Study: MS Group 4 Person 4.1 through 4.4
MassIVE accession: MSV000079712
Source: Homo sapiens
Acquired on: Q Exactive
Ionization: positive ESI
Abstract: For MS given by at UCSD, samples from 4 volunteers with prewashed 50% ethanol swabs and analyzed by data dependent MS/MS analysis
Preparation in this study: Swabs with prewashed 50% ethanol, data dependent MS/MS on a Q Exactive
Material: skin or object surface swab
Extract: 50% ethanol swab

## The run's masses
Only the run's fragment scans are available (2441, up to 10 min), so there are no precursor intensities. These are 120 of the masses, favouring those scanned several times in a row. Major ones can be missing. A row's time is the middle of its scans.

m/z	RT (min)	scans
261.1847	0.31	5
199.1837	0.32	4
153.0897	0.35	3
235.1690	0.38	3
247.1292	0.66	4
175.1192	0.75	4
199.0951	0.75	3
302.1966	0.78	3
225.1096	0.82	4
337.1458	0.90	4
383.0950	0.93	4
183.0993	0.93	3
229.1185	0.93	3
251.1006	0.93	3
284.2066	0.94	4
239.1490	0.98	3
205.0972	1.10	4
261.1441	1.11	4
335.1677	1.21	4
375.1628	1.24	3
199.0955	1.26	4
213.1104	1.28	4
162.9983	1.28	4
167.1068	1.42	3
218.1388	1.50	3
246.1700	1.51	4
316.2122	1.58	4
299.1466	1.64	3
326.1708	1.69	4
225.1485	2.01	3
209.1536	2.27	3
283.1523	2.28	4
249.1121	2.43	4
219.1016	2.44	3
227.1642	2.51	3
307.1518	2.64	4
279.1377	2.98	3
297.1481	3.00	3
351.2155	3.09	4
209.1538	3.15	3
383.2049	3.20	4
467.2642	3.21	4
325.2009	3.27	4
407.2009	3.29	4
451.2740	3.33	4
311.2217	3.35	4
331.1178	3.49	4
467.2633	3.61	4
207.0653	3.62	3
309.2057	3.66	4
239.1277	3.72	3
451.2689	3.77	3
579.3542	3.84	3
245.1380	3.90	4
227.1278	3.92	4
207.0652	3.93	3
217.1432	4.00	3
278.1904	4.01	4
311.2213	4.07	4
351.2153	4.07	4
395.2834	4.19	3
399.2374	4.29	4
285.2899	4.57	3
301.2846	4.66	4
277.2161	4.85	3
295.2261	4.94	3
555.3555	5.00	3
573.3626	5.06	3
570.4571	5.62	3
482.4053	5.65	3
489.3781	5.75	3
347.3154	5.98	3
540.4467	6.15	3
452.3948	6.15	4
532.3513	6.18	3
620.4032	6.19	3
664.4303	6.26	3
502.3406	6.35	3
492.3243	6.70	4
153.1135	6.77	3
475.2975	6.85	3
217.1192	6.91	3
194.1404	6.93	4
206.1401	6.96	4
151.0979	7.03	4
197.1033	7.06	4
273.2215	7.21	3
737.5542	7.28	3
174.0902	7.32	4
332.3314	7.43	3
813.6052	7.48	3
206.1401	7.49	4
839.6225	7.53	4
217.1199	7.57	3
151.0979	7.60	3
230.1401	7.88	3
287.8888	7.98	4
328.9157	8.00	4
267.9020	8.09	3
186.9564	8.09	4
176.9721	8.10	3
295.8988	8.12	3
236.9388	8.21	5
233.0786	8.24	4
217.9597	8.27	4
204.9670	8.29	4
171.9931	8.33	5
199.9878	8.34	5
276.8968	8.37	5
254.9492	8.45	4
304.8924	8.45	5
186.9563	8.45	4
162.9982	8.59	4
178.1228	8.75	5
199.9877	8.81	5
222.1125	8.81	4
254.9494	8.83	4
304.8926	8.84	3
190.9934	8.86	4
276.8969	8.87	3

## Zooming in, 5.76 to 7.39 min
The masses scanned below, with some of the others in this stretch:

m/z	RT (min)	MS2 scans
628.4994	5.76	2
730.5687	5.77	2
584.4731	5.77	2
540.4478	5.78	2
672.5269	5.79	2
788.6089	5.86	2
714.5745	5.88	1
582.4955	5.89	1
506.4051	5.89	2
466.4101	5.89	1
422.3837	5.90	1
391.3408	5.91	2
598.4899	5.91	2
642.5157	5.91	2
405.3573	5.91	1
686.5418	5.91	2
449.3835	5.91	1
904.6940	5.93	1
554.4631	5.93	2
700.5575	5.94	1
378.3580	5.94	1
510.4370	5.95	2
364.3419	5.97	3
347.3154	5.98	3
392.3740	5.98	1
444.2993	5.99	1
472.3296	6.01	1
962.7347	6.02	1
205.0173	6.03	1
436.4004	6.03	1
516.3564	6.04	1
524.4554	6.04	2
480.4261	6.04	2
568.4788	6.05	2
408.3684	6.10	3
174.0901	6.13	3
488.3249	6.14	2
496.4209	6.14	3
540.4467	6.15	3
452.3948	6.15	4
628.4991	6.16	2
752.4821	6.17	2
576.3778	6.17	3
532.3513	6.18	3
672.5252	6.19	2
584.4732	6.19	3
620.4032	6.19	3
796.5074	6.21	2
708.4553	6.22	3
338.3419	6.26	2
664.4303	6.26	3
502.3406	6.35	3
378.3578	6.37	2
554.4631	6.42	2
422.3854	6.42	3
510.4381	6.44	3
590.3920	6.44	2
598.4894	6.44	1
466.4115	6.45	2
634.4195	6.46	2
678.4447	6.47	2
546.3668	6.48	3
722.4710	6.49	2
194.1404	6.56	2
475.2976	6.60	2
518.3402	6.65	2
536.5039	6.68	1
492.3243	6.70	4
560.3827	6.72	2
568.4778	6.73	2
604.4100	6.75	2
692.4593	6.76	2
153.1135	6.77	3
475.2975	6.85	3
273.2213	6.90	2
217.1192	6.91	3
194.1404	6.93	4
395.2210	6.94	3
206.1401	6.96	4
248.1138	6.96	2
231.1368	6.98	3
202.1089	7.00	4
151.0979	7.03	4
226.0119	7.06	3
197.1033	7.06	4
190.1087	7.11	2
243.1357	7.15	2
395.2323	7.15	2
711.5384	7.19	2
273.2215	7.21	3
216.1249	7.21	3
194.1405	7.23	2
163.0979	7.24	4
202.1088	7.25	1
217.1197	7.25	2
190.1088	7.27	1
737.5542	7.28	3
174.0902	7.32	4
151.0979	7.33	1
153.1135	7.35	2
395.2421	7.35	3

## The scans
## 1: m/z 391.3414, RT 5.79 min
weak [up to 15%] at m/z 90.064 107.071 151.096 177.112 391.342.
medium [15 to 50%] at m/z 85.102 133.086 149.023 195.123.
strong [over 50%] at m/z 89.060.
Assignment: Ion formula C22H47O5+; adduct and structure open. Estimated probability 1.00.
Peaks:
85.102 C6H13+
107.071 C4H11O3+
151.096 C6H15O4+
195.123 C8H19O5+
391.342 C22H47O5+ (precursor)

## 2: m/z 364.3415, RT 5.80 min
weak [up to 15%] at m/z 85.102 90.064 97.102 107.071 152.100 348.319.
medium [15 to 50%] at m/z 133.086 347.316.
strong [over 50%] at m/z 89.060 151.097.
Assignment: Tentatively 2-[2-(2-tetradecoxyethoxy)ethoxy]ethanol, CCCCCCCCCCCCCCOCCOCCOCCO or a related isomer (C20H42O4, [M+NH4]+). Estimated probability 0.61.
Peaks:
85.102 C6H13+
107.071 C4H11O3+
151.097 C6H15O4+
347.316 C20H43O4+ (loss of NH3)

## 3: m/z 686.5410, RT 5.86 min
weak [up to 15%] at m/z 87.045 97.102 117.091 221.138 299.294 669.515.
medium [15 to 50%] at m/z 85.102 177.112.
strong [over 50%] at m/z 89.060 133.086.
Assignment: Tentatively CCCCCCCCCCCCCCCOCCOCCOCCOCCOCCOCCOCCOCCOCCOCCO or a related isomer (C35H72O11, [M+NH4]+). Estimated probability 0.52.
Peaks:
85.102 C6H13+
87.045 C4H7O2+
89.060 C4H9O2+
97.102 C7H13+
117.091 C6H13O2+
133.086 C6H13O3+
177.112 C8H17O4+
221.138 C10H21O5+
299.294 C19H39O2+
669.515 C35H73O11+ (loss of NH3)
Chance of each structure for C35H72O11 [M+NH4]+:
CCCCCCCCCCCCCCCOCCOCCOCCOCCOCCOCCOCCOCCOCCOCCO: 40%
not listed: 60%

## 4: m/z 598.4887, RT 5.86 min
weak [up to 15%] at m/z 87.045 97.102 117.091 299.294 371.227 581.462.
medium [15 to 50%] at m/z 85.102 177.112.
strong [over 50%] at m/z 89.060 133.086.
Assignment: Tentatively CCCCCCCCCCCCCCCOCCOCCOCCOCCOCCOCCOCCOCCO or a related isomer (C31H64O9, [M+NH4]+). Estimated probability 0.68.
Peaks:
85.102 C6H13+
87.045 C4H7O2+
97.102 C7H13+
117.091 C6H13O2+
299.294 C19H39O2+
371.227 C16H35O9+
581.462 C31H65O9+ (loss of NH3)

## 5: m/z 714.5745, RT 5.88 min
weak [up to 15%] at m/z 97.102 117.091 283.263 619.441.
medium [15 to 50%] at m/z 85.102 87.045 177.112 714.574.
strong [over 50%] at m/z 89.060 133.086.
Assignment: Ion formula probably C37H80NO11+. This scan alone may not settle the call. Estimated probability 0.70.
Peaks:
85.102 C6H13+
87.045 C4H7O2+
97.102 C7H13+
117.091 C6H13O2+
283.263 C18H35O2+
714.574 C37H80NO11+ (precursor)
Chance of each structure for C37H76O11 [M+NH4]+:
CCCCCCCCCCCCCCOCC(C)OCC(C)OCC(C)OCCOCCOCCOCCOCCOCCOCCO: 11%
CCCCCCCCCCCCCOCC(C)OCC(C)OCC(C)OCC(C)OCCOCCOCCOCCOCCOCCO: 5%
not listed: 84%

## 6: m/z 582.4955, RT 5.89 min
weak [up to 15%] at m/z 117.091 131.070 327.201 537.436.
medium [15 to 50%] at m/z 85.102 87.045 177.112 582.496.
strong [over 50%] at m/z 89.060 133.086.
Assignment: C31H68NO8+; most likely C31H64O8 as [M+NH4]+. No structure assigned. Estimated probability 0.79.
Peaks:
85.102 C6H13+
87.045 C4H7O2+
117.091 C6H13O2+
131.070 C6H11O3+
327.201 C14H31O8+
537.436 C29H61O8+ (loss of C2H7N)
582.496 C31H68NO8+ (precursor)
Chance of each structure for C31H64O8 [M+NH4]+:
CCCCCCCCCCCCCCCCCOCCOCCOCCOCCOCCOCCOCCO: 46%
not listed: 54%

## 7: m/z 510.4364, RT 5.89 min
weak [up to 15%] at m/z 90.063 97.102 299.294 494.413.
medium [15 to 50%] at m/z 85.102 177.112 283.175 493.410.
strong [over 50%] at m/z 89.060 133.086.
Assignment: Tentatively CCCCCCCCCCCCCCCOCCOCCOCCOCCOCCOCCO or a related isomer (C27H56O7, [M+NH4]+). Estimated probability 0.51.
Peaks:
85.102 C6H13+
97.102 C7H13+
283.175 C12H27O7+
493.410 C27H57O7+ (loss of NH3)

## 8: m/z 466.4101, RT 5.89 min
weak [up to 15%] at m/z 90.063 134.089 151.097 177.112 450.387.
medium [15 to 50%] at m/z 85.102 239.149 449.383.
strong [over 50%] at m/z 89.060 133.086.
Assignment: Tentatively CCCCCCCCCCCCCCCOCCOCCOCCOCCOCCO or a related isomer (C25H52O6, [M+NH4]+). Estimated probability 0.54.
Peaks:
85.102 C6H13+
151.097 C6H15O4+
239.149 C10H23O6+
449.383 C25H53O6+ (loss of NH3)

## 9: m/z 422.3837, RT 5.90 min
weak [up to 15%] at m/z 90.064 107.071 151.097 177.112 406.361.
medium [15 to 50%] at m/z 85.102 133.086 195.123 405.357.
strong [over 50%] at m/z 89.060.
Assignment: Tentatively 2-[2-[2-(2-pentadecoxyethoxy)ethoxy]ethoxy]ethanol, CCCCCCCCCCCCCCCOCCOCCOCCOCCO or a related isomer (C23H48O5, [M+NH4]+). Estimated probability 0.53.
Peaks:
85.102 C6H13+
107.071 C4H11O3+
151.097 C6H15O4+
195.123 C8H19O5+
405.357 C23H49O5+ (loss of NH3)

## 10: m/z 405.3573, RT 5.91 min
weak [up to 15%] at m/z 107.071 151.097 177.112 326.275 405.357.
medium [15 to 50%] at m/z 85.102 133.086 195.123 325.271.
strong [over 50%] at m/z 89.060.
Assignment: Appears at about the same time as scan 9, and the two masses fit one molecule, C23H48O5, as [M+NH4]+ there and [M+H]+ here. Tentatively 2-[2-[2-(2-pentadecoxyethoxy)ethoxy]ethoxy]ethanol, CCCCCCCCCCCCCCCOCCOCCOCCOCCO or a related isomer (C23H48O5, [M+H]+). Estimated probability 0.68.
Peaks:
85.102 C6H13+
107.071 C4H11O3+
151.097 C6H15O4+
195.123 C8H19O5+
405.357 C23H49O5+ (precursor)

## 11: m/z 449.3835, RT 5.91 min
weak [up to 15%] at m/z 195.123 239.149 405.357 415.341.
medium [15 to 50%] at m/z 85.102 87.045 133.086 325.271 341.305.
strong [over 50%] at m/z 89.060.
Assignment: Comes out with scan 8, and together they fit one molecule, C25H52O6, as [M+NH4]+ there and [M+H]+ here. Tentatively CCCCCCCCCCCCCCCOCCOCCOCCOCCOCCO or a related isomer (C25H52O6, [M+H]+). Estimated probability 0.51.
Peaks:
85.102 C6H13+
87.045 C4H7O2+
195.123 C8H19O5+
239.149 C10H23O6+
405.357 C23H49O5+ (loss of C2H4O)
415.341 C24H47O5+

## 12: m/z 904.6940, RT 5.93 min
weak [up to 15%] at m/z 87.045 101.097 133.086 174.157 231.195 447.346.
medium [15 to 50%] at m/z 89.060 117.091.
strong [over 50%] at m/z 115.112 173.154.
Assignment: Ion formula probably C46H98NO15+. Estimated probability 0.66. Likely class: Organooxygen compounds.
Peaks:
87.045 C4H7O2+
89.060 C4H9O2+
101.097 C6H13O+
115.112 C7H15O+
117.091 C6H13O2+
133.086 C6H13O3+
173.154 C10H21O2+
231.195 C13H27O3+
447.346 C28H47O4+
Chance of each structure for C46H94O15 [M+NH4]+:
CCCCOCC(C)OCC(C)OCC(C)OCC(C)OCC(C)OCC(C)OCC(C)OCC(C)OCC(C)OCC(C)OCC(C)OCC(C)OCC(C)OCC(C)O: 43%
CCCCOC(C)COC(C)COC(C)COC(C)COC(C)COC(C)COC(C)COC(C)COC(C)COC(C)COC(C)COC(C)COC(C)COC(C)CO: 9%
not listed: 48%

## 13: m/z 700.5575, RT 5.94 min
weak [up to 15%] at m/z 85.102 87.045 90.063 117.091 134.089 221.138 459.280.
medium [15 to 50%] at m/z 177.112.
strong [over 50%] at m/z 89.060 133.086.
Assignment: Tentatively CCCCCCCCCCCCCCCCOCCOCCOCCOCCOCCOCCOCCOCCOCCOCCO or a related isomer (C36H74O11, [M+NH4]+). Estimated probability 0.51.
Peaks:
85.102 C6H13+
87.045 C4H7O2+
89.060 C4H9O2+
117.091 C6H13O2+
133.086 C6H13O3+
177.112 C8H17O4+
221.138 C10H21O5+
459.280 C20H43O11+

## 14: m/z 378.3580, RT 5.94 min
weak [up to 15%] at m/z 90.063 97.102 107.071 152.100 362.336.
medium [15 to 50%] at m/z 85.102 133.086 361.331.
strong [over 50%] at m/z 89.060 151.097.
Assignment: Tentatively 2-[2-(2-pentadecoxyethoxy)ethoxy]ethanol, CCCCCCCCCCCCCCCOCCOCCOCCO or a related isomer (C21H44O4, [M+NH4]+). Estimated probability 0.66.
Peaks:
85.102 C6H13+
97.102 C7H13+
107.071 C4H11O3+
151.097 C6H15O4+
361.331 C21H45O4+ (loss of NH3)

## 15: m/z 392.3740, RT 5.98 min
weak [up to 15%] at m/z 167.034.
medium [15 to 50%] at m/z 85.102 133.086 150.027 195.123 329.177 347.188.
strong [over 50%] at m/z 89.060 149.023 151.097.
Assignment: C22H50NO4+; most likely C22H46O4 as [M+NH4]+. No structure assigned.

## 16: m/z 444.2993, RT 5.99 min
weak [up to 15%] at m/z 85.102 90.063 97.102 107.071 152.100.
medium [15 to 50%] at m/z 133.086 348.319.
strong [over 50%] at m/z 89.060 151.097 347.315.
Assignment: Likely 2-[2-(2-tetradecoxyethoxy)ethoxy]ethyl hydrogen sulfate, CCCCCCCCCCCCCCOCCOCCOCCOS(=O)(=O)O or a close isomer (C20H42O7S, [M+NH4]+). Estimated probability 0.72.
Peaks:
85.102 C6H13+
89.060 C4H9O2+
107.071 C4H11O3+
133.086 C6H13O3+
151.097 C6H15O4+
347.315 C20H43O4+ (loss of H3NO3S)

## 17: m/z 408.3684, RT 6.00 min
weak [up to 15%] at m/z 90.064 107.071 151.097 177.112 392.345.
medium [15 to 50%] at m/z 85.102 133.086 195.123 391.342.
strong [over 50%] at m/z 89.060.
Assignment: Tentatively 2-[2-[2-(2-tetradecoxyethoxy)ethoxy]ethoxy]ethanol, CCCCCCCCCCCCCCOCCOCCOCCOCCO or a related isomer (C22H46O5, [M+NH4]+). Estimated probability 0.69.
Peaks:
85.102 C6H13+
107.071 C4H11O3+
151.097 C6H15O4+
195.123 C8H19O5+
391.342 C22H47O5+ (loss of NH3)

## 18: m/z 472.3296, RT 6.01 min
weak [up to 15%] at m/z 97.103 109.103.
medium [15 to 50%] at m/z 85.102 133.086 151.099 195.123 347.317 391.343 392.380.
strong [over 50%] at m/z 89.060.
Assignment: Small ions: 133.086 C6H13O3+, 89.060 C4H9O2+, 85.102 C6H13+. No confident formula. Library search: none.

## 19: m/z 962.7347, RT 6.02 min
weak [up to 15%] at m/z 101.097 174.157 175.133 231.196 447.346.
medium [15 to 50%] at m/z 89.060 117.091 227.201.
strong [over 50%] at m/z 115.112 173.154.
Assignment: Ion formula probably C49H104NO16+. Estimated probability 0.50.
Peaks:
89.060 C4H9O2+
101.097 C6H13O+
115.112 C7H15O+
117.091 C6H13O2+
173.154 C10H21O2+
175.133 C9H19O3+
227.201 C14H27O2+
231.196 C13H27O3+
447.346 C28H47O4+
Chance of each structure for C49H100O16 [M+NH4]+:
CCCCOCC(C)OCC(C)OCC(C)OCC(C)OCC(C)OCC(C)OCC(C)OCC(C)OCC(C)OCC(C)OCC(C)OCC(C)OCC(C)OCC(C)OCC(C)O (in silico): 13%
not listed: 87%

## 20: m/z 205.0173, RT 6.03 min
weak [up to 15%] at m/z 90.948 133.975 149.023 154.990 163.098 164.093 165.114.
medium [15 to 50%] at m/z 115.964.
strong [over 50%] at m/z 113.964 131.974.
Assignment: Probably not a sample metabolite as such: iron adduct ion, FeC7H9N4+. Estimated probability 0.77.

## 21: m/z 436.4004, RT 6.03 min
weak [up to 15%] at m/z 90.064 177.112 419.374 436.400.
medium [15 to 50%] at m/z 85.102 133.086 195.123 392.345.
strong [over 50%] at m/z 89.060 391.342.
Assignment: Tentatively 2-[2-[2-(2-hexadecoxyethoxy)ethoxy]ethoxy]ethanol, CCCCCCCCCCCCCCCCOCCOCCOCCOCCO or a related isomer (C24H50O5, [M+NH4]+). Estimated probability 0.51.
Peaks:
85.102 C6H13+
195.123 C8H19O5+
391.342 C22H47O5+ (loss of C2H7N)
419.374 C24H51O5+ (loss of NH3)
436.400 C24H54NO5+ (precursor)
Chance of each structure for C24H50O5 [M+NH4]+:
2-[2-[2-(2-hexadecoxyethoxy)ethoxy]ethoxy]ethanol, CCCCCCCCCCCCCCCCOCCOCCOCCOCCO: 44%
not listed: 56%

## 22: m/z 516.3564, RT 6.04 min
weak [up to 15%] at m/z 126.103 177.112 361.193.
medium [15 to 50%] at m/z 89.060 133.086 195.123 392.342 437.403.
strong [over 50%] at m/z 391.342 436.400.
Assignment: Ion formula probably C24H54NO8S+. The call may need more than this one scan. Estimated probability 0.55.
Peaks:
89.060 C4H9O2+
133.086 C6H13O3+
177.112 C8H17O4+
195.123 C8H19O5+
391.342 C22H47O5+

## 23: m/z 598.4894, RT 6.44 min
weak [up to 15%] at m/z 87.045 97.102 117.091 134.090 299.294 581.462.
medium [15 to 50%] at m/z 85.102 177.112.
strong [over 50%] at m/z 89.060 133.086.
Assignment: Ion formula C31H68NO9+; adduct and structure open. Estimated probability 1.00.
Peaks:
85.102 C6H13+
87.045 C4H7O2+
97.102 C7H13+
117.091 C6H13O2+
299.294 C19H39O2+
581.462 C31H65O9+ (loss of NH3)

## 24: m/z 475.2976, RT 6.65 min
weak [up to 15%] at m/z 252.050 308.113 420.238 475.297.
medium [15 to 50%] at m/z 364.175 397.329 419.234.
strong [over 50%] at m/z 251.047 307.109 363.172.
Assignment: C28H44O4P+; most likely C28H43O4P as [M+H]+. No structure assigned. Estimated probability 0.90.
Peaks:
251.047 C12H12O4P+
307.109 C16H20O4P+
363.172 C20H28O4P+
419.234 C24H36O4P+ (loss of C4H8)
475.297 C28H44O4P+ (precursor)

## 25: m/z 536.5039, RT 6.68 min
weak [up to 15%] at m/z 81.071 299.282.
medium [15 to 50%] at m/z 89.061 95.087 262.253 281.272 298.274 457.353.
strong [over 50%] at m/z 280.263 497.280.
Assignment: Ion formula C34H66NO3+; adduct and structure open. Estimated probability 0.93.
Peaks:
81.071 C6H9+
262.253 C18H32N+
280.263 C18H34NO+
298.274 C18H36NO2+

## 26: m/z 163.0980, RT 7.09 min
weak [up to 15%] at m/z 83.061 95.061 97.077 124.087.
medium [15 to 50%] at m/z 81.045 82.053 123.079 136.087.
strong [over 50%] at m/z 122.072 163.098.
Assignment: Ion formula C8H11N4+; adduct and structure open. Estimated probability 1.00.
Peaks:
81.045 C4H5N2+ (loss of C4H6N2)
83.061 C4H7N2+ (loss of C4H4N2)
95.061 C5H7N2+ (loss of C3H4N2)
97.077 C5H9N2+ (loss of C3H2N2)
122.072 C6H8N3+ (loss of C2H3N)
123.079 C6H9N3+•
124.087 C6H10N3+ (loss of C2HN)
136.087 C7H10N3+ (loss of HCN)
163.098 C8H11N4+ (precursor)

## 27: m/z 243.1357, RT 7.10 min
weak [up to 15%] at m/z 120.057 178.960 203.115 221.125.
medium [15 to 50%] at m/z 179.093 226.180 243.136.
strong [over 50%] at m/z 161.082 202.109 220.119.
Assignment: Ion formula C12H15N6+; adduct and structure open. Another ion of the same compound would help confirm this. Estimated probability 0.97.
Peaks:
161.082 C8H9N4+ (loss of C4H6N2)
202.109 C10H12N5+ (loss of C2H3N)
243.136 C12H15N6+ (precursor)

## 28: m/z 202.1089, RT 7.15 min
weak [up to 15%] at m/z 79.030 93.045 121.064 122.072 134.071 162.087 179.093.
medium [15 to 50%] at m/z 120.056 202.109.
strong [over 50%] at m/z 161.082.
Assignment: Ion formula C10H12N5+; adduct and structure open. Estimated probability 0.99.
Peaks:
79.030 C4H3N2+
93.045 C5H5N2+
120.056 C6H6N3+ (loss of C4H6N2)
122.072 C6H8N3+ (loss of C4H4N2)
134.071 C7H8N3+ (loss of C3H4N2)
161.082 C8H9N4+ (loss of C2H3N)
202.109 C10H12N5+ (precursor)

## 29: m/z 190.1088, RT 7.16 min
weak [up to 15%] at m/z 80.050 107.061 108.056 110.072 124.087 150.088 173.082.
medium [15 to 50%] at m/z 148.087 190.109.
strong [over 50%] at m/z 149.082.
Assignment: Ion formula C9H12N5+; adduct and structure open. Estimated probability 0.97.
Peaks:
80.050 C5H6N+
107.061 C6H7N2+ (loss of C3H5N3)
108.056 C5H6N3+ (loss of C4H6N2)
110.072 C5H8N3+ (loss of C4H4N2)
124.087 C6H10N3+ (loss of C3H2N2)
148.087 C8H10N3+ (loss of CH2N2)
149.082 C7H9N4+ (loss of C2H3N)
173.082 C9H9N4+ (loss of NH3)
190.109 C9H12N5+ (precursor)

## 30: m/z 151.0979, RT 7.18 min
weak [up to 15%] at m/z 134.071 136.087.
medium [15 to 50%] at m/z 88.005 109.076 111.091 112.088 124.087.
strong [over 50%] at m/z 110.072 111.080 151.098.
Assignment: Ion formula C7H11N4+; adduct and structure open. May be an in-source fragment. Estimated probability 0.99.
Peaks:
109.076 C6H9N2+ (loss of CH2N2)
110.072 C5H8N3+ (loss of C2H3N)
111.091 C6H11N2+ (loss of CN2)
112.088 C5H10N3+ (loss of C2HN)
124.087 C6H10N3+ (loss of HCN)
134.071 C7H8N3+ (loss of NH3)
151.098 C7H11N4+ (precursor)

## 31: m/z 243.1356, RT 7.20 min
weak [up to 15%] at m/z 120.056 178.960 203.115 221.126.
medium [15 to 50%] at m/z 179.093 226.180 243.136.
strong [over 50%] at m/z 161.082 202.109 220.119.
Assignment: Ion formula C12H15N6+; adduct and structure open. Another ion of the same compound would help confirm this. Estimated probability 0.97.
Peaks:
120.056 C6H6N3+
161.082 C8H9N4+ (loss of C4H6N2)
202.109 C10H12N5+ (loss of C2H3N)
243.136 C12H15N6+ (precursor)

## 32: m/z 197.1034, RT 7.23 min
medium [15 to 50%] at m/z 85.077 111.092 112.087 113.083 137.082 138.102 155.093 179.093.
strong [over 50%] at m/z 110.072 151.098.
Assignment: C8H13N4O2+; most likely C8H12N4O2 as [M+H]+. No structure assigned. Estimated probability 0.85.
Peaks:
85.077 C4H9N2+
110.072 C5H8N3+ (loss of C3H5NO2)
111.092 C6H11N2+ (loss of C2H2N2O2)
112.087 C5H10N3+ (loss of C3H3NO2)
113.083 C4H9N4+ (loss of C4H4O2)
137.082 C6H9N4+ (loss of C2H4O2)
138.102 C7H12N3+ (loss of CHNO2)
151.098 C7H11N4+ (loss of CH2O2)
155.093 C6H11N4O+ (loss of C2H2O)
179.093 C8H11N4O+ (loss of H2O)
Chance of each structure for C8H12N4O2 [M+H]+:
2-acetamido-3-(1H-imidazol-5-yl)propanamide, CC(=O)NC(Cc1cnc[nH]1)C(N)=O: 9%
N-acetyl-2-amino-3-(1H-imidazol-5-yl)propanamide, CC(=O)NC(=O)C(N)Cc1cnc[nH]1: 6%
CC(=N)NC(Cc1cnc[nH]1)C(=O)O (in silico): 3%
not listed: 82%

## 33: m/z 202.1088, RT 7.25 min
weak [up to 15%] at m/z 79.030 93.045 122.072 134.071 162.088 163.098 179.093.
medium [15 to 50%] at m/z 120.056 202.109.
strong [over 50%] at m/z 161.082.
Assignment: Ion formula C10H12N5+; adduct and structure open. Estimated probability 0.99.
Peaks:
79.030 C4H3N2+
93.045 C5H5N2+
120.056 C6H6N3+ (loss of C4H6N2)
134.071 C7H8N3+ (loss of C3H4N2)
161.082 C8H9N4+ (loss of C2H3N)
163.098 C8H11N4+ (loss of C2HN)
202.109 C10H12N5+ (precursor)

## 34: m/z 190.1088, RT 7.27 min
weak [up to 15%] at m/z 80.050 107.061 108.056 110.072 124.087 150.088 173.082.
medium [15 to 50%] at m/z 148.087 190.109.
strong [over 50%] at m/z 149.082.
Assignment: Ion formula C9H12N5+; adduct and structure open. Estimated probability 0.97.
Peaks:
80.050 C5H6N+
107.061 C6H7N2+ (loss of C3H5N3)
108.056 C5H6N3+ (loss of C4H6N2)
110.072 C5H8N3+ (loss of C4H4N2)
124.087 C6H10N3+ (loss of C3H2N2)
148.087 C8H10N3+ (loss of CH2N2)
149.082 C7H9N4+ (loss of C2H3N)
173.082 C9H9N4+ (loss of NH3)
190.109 C9H12N5+ (precursor)

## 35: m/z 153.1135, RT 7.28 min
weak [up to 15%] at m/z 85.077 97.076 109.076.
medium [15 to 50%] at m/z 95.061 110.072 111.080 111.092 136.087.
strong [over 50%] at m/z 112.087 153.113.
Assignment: Ion formula C7H13N4+; adduct and structure open. Estimated probability 1.00.
Peaks:
85.077 C4H9N2+ (loss of C3H4N2)
95.061 C5H7N2+ (loss of C2H6N2)
97.076 C5H9N2+ (loss of C2H4N2)
109.076 C6H9N2+ (loss of CH4N2)
110.072 C5H8N3+ (loss of C2H5N)
111.092 C6H11N2+ (loss of CH2N2)
112.087 C5H10N3+ (loss of C2H3N)
136.087 C7H10N3+ (loss of NH3)
153.113 C7H13N4+ (precursor)

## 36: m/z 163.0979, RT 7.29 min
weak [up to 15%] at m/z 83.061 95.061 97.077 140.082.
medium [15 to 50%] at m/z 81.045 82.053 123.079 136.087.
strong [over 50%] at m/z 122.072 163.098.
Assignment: Ion formula C8H11N4+; adduct and structure open. Estimated probability 1.00.
Peaks:
81.045 C4H5N2+ (loss of C4H6N2)
83.061 C4H7N2+ (loss of C4H4N2)
95.061 C5H7N2+ (loss of C3H4N2)
97.077 C5H9N2+ (loss of C3H2N2)
122.072 C6H8N3+ (loss of C2H3N)
123.079 C6H9N3+•
136.087 C7H10N3+ (loss of HCN)
163.098 C8H11N4+ (precursor)

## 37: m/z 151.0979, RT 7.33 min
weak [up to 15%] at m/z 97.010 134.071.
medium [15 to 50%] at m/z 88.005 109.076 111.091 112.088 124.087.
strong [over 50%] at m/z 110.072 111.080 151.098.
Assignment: Ion formula C7H11N4+; adduct and structure open. Estimated probability 0.99.
Peaks:
109.076 C6H9N2+ (loss of CH2N2)
110.072 C5H8N3+ (loss of C2H3N)
111.091 C6H11N2+ (loss of CN2)
112.088 C5H10N3+ (loss of C2HN)
124.087 C6H10N3+ (loss of HCN)
134.071 C7H8N3+ (loss of NH3)
151.098 C7H11N4+ (precursor)

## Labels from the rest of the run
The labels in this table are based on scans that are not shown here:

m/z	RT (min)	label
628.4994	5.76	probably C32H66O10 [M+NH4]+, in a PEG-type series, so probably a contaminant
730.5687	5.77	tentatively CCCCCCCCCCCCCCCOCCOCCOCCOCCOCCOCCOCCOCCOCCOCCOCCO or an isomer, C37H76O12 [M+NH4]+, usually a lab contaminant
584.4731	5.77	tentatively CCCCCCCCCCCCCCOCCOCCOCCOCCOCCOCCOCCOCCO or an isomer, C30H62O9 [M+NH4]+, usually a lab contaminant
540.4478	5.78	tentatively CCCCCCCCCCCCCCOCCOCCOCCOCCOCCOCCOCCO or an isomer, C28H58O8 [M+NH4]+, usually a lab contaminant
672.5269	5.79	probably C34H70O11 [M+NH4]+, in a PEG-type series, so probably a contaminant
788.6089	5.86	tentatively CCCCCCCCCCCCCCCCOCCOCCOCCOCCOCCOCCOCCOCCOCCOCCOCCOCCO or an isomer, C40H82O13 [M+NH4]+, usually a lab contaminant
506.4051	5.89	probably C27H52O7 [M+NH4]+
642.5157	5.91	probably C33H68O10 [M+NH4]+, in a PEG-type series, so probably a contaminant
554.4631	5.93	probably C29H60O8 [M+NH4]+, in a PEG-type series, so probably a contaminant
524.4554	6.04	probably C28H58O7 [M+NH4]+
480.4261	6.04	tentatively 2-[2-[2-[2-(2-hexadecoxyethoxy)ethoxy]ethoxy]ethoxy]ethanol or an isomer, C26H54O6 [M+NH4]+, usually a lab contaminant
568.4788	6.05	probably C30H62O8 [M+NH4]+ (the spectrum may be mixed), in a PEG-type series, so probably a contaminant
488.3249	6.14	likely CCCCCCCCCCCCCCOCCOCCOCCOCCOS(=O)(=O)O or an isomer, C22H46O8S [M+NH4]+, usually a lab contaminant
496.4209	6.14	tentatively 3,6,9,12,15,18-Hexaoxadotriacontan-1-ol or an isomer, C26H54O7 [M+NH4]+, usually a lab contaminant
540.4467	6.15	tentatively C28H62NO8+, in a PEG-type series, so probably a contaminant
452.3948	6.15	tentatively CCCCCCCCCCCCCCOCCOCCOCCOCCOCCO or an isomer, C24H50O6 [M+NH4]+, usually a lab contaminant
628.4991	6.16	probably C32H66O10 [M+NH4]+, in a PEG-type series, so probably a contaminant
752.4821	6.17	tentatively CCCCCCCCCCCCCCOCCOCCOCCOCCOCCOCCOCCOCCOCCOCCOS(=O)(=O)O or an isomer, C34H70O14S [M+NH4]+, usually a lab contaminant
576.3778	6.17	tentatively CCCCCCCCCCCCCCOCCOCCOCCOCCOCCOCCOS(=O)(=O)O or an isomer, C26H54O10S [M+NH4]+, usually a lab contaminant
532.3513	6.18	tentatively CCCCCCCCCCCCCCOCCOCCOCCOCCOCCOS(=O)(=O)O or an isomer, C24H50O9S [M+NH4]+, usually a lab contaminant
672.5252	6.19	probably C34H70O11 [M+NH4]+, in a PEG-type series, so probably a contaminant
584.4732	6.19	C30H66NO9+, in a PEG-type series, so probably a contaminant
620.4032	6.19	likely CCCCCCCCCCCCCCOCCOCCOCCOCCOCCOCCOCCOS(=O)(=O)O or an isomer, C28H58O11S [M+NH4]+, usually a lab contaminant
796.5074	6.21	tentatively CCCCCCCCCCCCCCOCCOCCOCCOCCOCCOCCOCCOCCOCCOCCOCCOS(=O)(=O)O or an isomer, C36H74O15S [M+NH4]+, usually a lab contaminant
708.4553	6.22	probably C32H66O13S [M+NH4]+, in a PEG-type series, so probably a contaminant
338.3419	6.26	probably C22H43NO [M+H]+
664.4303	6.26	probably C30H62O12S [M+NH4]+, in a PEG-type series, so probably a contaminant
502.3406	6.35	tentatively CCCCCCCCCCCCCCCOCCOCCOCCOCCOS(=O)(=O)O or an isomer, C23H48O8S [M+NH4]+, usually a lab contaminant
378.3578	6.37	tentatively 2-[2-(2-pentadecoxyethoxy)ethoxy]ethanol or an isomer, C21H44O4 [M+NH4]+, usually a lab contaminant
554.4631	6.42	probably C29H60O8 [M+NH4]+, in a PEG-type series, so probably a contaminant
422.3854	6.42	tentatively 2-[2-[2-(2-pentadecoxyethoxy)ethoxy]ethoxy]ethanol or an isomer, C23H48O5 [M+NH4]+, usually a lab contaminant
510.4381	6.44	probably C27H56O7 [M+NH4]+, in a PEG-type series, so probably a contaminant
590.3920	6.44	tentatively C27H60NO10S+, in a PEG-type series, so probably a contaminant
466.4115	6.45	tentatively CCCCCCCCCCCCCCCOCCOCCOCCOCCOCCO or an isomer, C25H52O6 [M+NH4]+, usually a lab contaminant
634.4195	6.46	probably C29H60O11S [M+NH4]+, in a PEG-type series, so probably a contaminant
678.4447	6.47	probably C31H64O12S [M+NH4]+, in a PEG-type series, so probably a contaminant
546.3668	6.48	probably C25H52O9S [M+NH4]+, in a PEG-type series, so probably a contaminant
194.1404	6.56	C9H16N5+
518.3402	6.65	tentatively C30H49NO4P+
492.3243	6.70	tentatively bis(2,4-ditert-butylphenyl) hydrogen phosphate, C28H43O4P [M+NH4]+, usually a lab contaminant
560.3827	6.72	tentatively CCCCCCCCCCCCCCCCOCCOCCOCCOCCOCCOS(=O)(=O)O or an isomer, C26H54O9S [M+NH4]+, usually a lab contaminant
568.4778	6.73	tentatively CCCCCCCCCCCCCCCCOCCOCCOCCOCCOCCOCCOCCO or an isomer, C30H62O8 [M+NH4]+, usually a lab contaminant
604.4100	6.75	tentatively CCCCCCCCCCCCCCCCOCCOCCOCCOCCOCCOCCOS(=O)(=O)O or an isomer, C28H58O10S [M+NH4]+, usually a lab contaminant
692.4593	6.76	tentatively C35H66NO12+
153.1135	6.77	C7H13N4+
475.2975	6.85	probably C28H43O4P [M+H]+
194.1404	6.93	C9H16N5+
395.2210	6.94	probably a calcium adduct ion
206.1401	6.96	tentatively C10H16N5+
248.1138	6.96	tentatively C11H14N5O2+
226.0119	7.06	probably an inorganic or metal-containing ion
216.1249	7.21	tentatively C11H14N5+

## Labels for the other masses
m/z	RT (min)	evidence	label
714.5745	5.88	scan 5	tentatively C37H80NO11+
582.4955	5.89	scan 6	probably C31H64O8 [M+NH4]+
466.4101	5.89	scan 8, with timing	probably [M+NH4]+ of the molecule that gives 449.3835 (tentatively CCCCCCCCCCCCCCCOCCOCCOCCOCCOCCO or an isomer), usually a lab contaminant
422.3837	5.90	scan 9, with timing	probably [M+NH4]+ of the molecule that gives 405.3573 (C23H48O5), usually a lab contaminant
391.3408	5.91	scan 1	C22H47O5+
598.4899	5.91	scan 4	tentatively CCCCCCCCCCCCCCCOCCOCCOCCOCCOCCOCCOCCOCCO or an isomer, C31H64O9 [M+NH4]+, usually a lab contaminant
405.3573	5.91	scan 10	tentatively 2-[2-[2-(2-pentadecoxyethoxy)ethoxy]ethoxy]ethanol or an isomer, C23H48O5 [M+H]+, usually a lab contaminant
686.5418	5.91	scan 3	tentatively CCCCCCCCCCCCCCCOCCOCCOCCOCCOCCOCCOCCOCCOCCOCCO or an isomer, C35H72O11 [M+NH4]+, usually a lab contaminant
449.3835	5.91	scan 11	tentatively CCCCCCCCCCCCCCCOCCOCCOCCOCCOCCO or an isomer, C25H52O6 [M+H]+, usually a lab contaminant
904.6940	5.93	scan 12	tentatively C46H98NO15+
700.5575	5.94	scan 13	tentatively CCCCCCCCCCCCCCCCOCCOCCOCCOCCOCCOCCOCCOCCOCCOCCO or an isomer, C36H74O11 [M+NH4]+, usually a lab contaminant
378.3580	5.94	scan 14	tentatively 2-[2-(2-pentadecoxyethoxy)ethoxy]ethanol or an isomer, C21H44O4 [M+NH4]+, usually a lab contaminant
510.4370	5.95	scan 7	tentatively CCCCCCCCCCCCCCCOCCOCCOCCOCCOCCOCCO or an isomer, C27H56O7 [M+NH4]+, usually a lab contaminant
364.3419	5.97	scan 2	tentatively 2-[2-(2-tetradecoxyethoxy)ethoxy]ethanol or an isomer, C20H42O4 [M+NH4]+, usually a lab contaminant
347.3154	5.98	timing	probably [M+H]+ of the molecule that gives 364.3419 (tentatively 2-[2-(2-tetradecoxyethoxy)ethoxy]ethanol or an isomer), usually a lab contaminant
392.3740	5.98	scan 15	probably C22H46O4 [M+NH4]+
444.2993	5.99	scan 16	likely 2-[2-(2-tetradecoxyethoxy)ethoxy]ethyl hydrogen sulfate or an isomer, C20H42O7S [M+NH4]+, usually a lab contaminant
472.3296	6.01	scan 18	unknown
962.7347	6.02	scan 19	tentatively C49H104NO16+
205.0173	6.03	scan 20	probably an iron adduct ion
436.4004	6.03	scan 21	tentatively 2-[2-[2-(2-hexadecoxyethoxy)ethoxy]ethoxy]ethanol or an isomer, C24H50O5 [M+NH4]+, usually a lab contaminant
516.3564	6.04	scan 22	tentatively C24H54NO8S+
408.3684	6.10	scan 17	tentatively 2-[2-[2-(2-tetradecoxyethoxy)ethoxy]ethoxy]ethanol or an isomer, C22H46O5 [M+NH4]+, usually a lab contaminant
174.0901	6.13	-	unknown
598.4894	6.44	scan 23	C31H68NO9+, in a PEG-type series, so probably a contaminant
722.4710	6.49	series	probably an ethoxylated polymer, in a series 44.026 Da apart in neutral mass
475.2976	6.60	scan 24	probably C28H43O4P [M+H]+
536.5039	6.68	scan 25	C34H66NO3+
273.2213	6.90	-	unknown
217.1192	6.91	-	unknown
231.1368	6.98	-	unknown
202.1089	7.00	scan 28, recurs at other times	C10H12N5+ (perhaps background, or a peak's tail)
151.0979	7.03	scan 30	C7H11N4+
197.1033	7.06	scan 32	probably C8H12N4O2 [M+H]+
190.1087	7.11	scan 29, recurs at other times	C9H12N5+ (perhaps background, or a peak's tail)
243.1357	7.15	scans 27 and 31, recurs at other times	probably C12H15N6+ (perhaps background, or a peak's tail)
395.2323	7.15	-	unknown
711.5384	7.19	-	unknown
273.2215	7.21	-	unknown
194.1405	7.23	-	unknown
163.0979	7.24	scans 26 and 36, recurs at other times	C8H11N4+ (perhaps background, or a peak's tail)
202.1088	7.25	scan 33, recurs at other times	C10H12N5+ (perhaps background, or a peak's tail)
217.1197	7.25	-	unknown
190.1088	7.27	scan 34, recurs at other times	C9H12N5+ (perhaps background, or a peak's tail)
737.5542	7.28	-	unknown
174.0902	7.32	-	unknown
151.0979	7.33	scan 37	C7H11N4+
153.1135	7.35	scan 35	C7H13N4+
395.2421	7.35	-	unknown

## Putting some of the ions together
- At 5.91 min, 2 masses probably come from one molecule, tentatively 2-[2-[2-(2-pentadecoxyethoxy)ethoxy]ethoxy]ethanol or an isomer (C23H48O5), usually a lab contaminant: 405.3573 [M+H]+ and 422.3837 [M+NH4]+.
- At 5.91 min, 2 masses probably come from one molecule, tentatively CCCCCCCCCCCCCCCOCCOCCOCCOCCOCCO or an isomer (C25H52O6), usually a lab contaminant: 449.3835 [M+H]+ and 466.4101 [M+NH4]+.
- At 5.97 min, 2 masses probably come from one molecule, tentatively 2-[2-(2-tetradecoxyethoxy)ethoxy]ethanol or an isomer (C20H42O4), usually a lab contaminant: 364.3419 [M+NH4]+ and 347.3154 [M+H]+.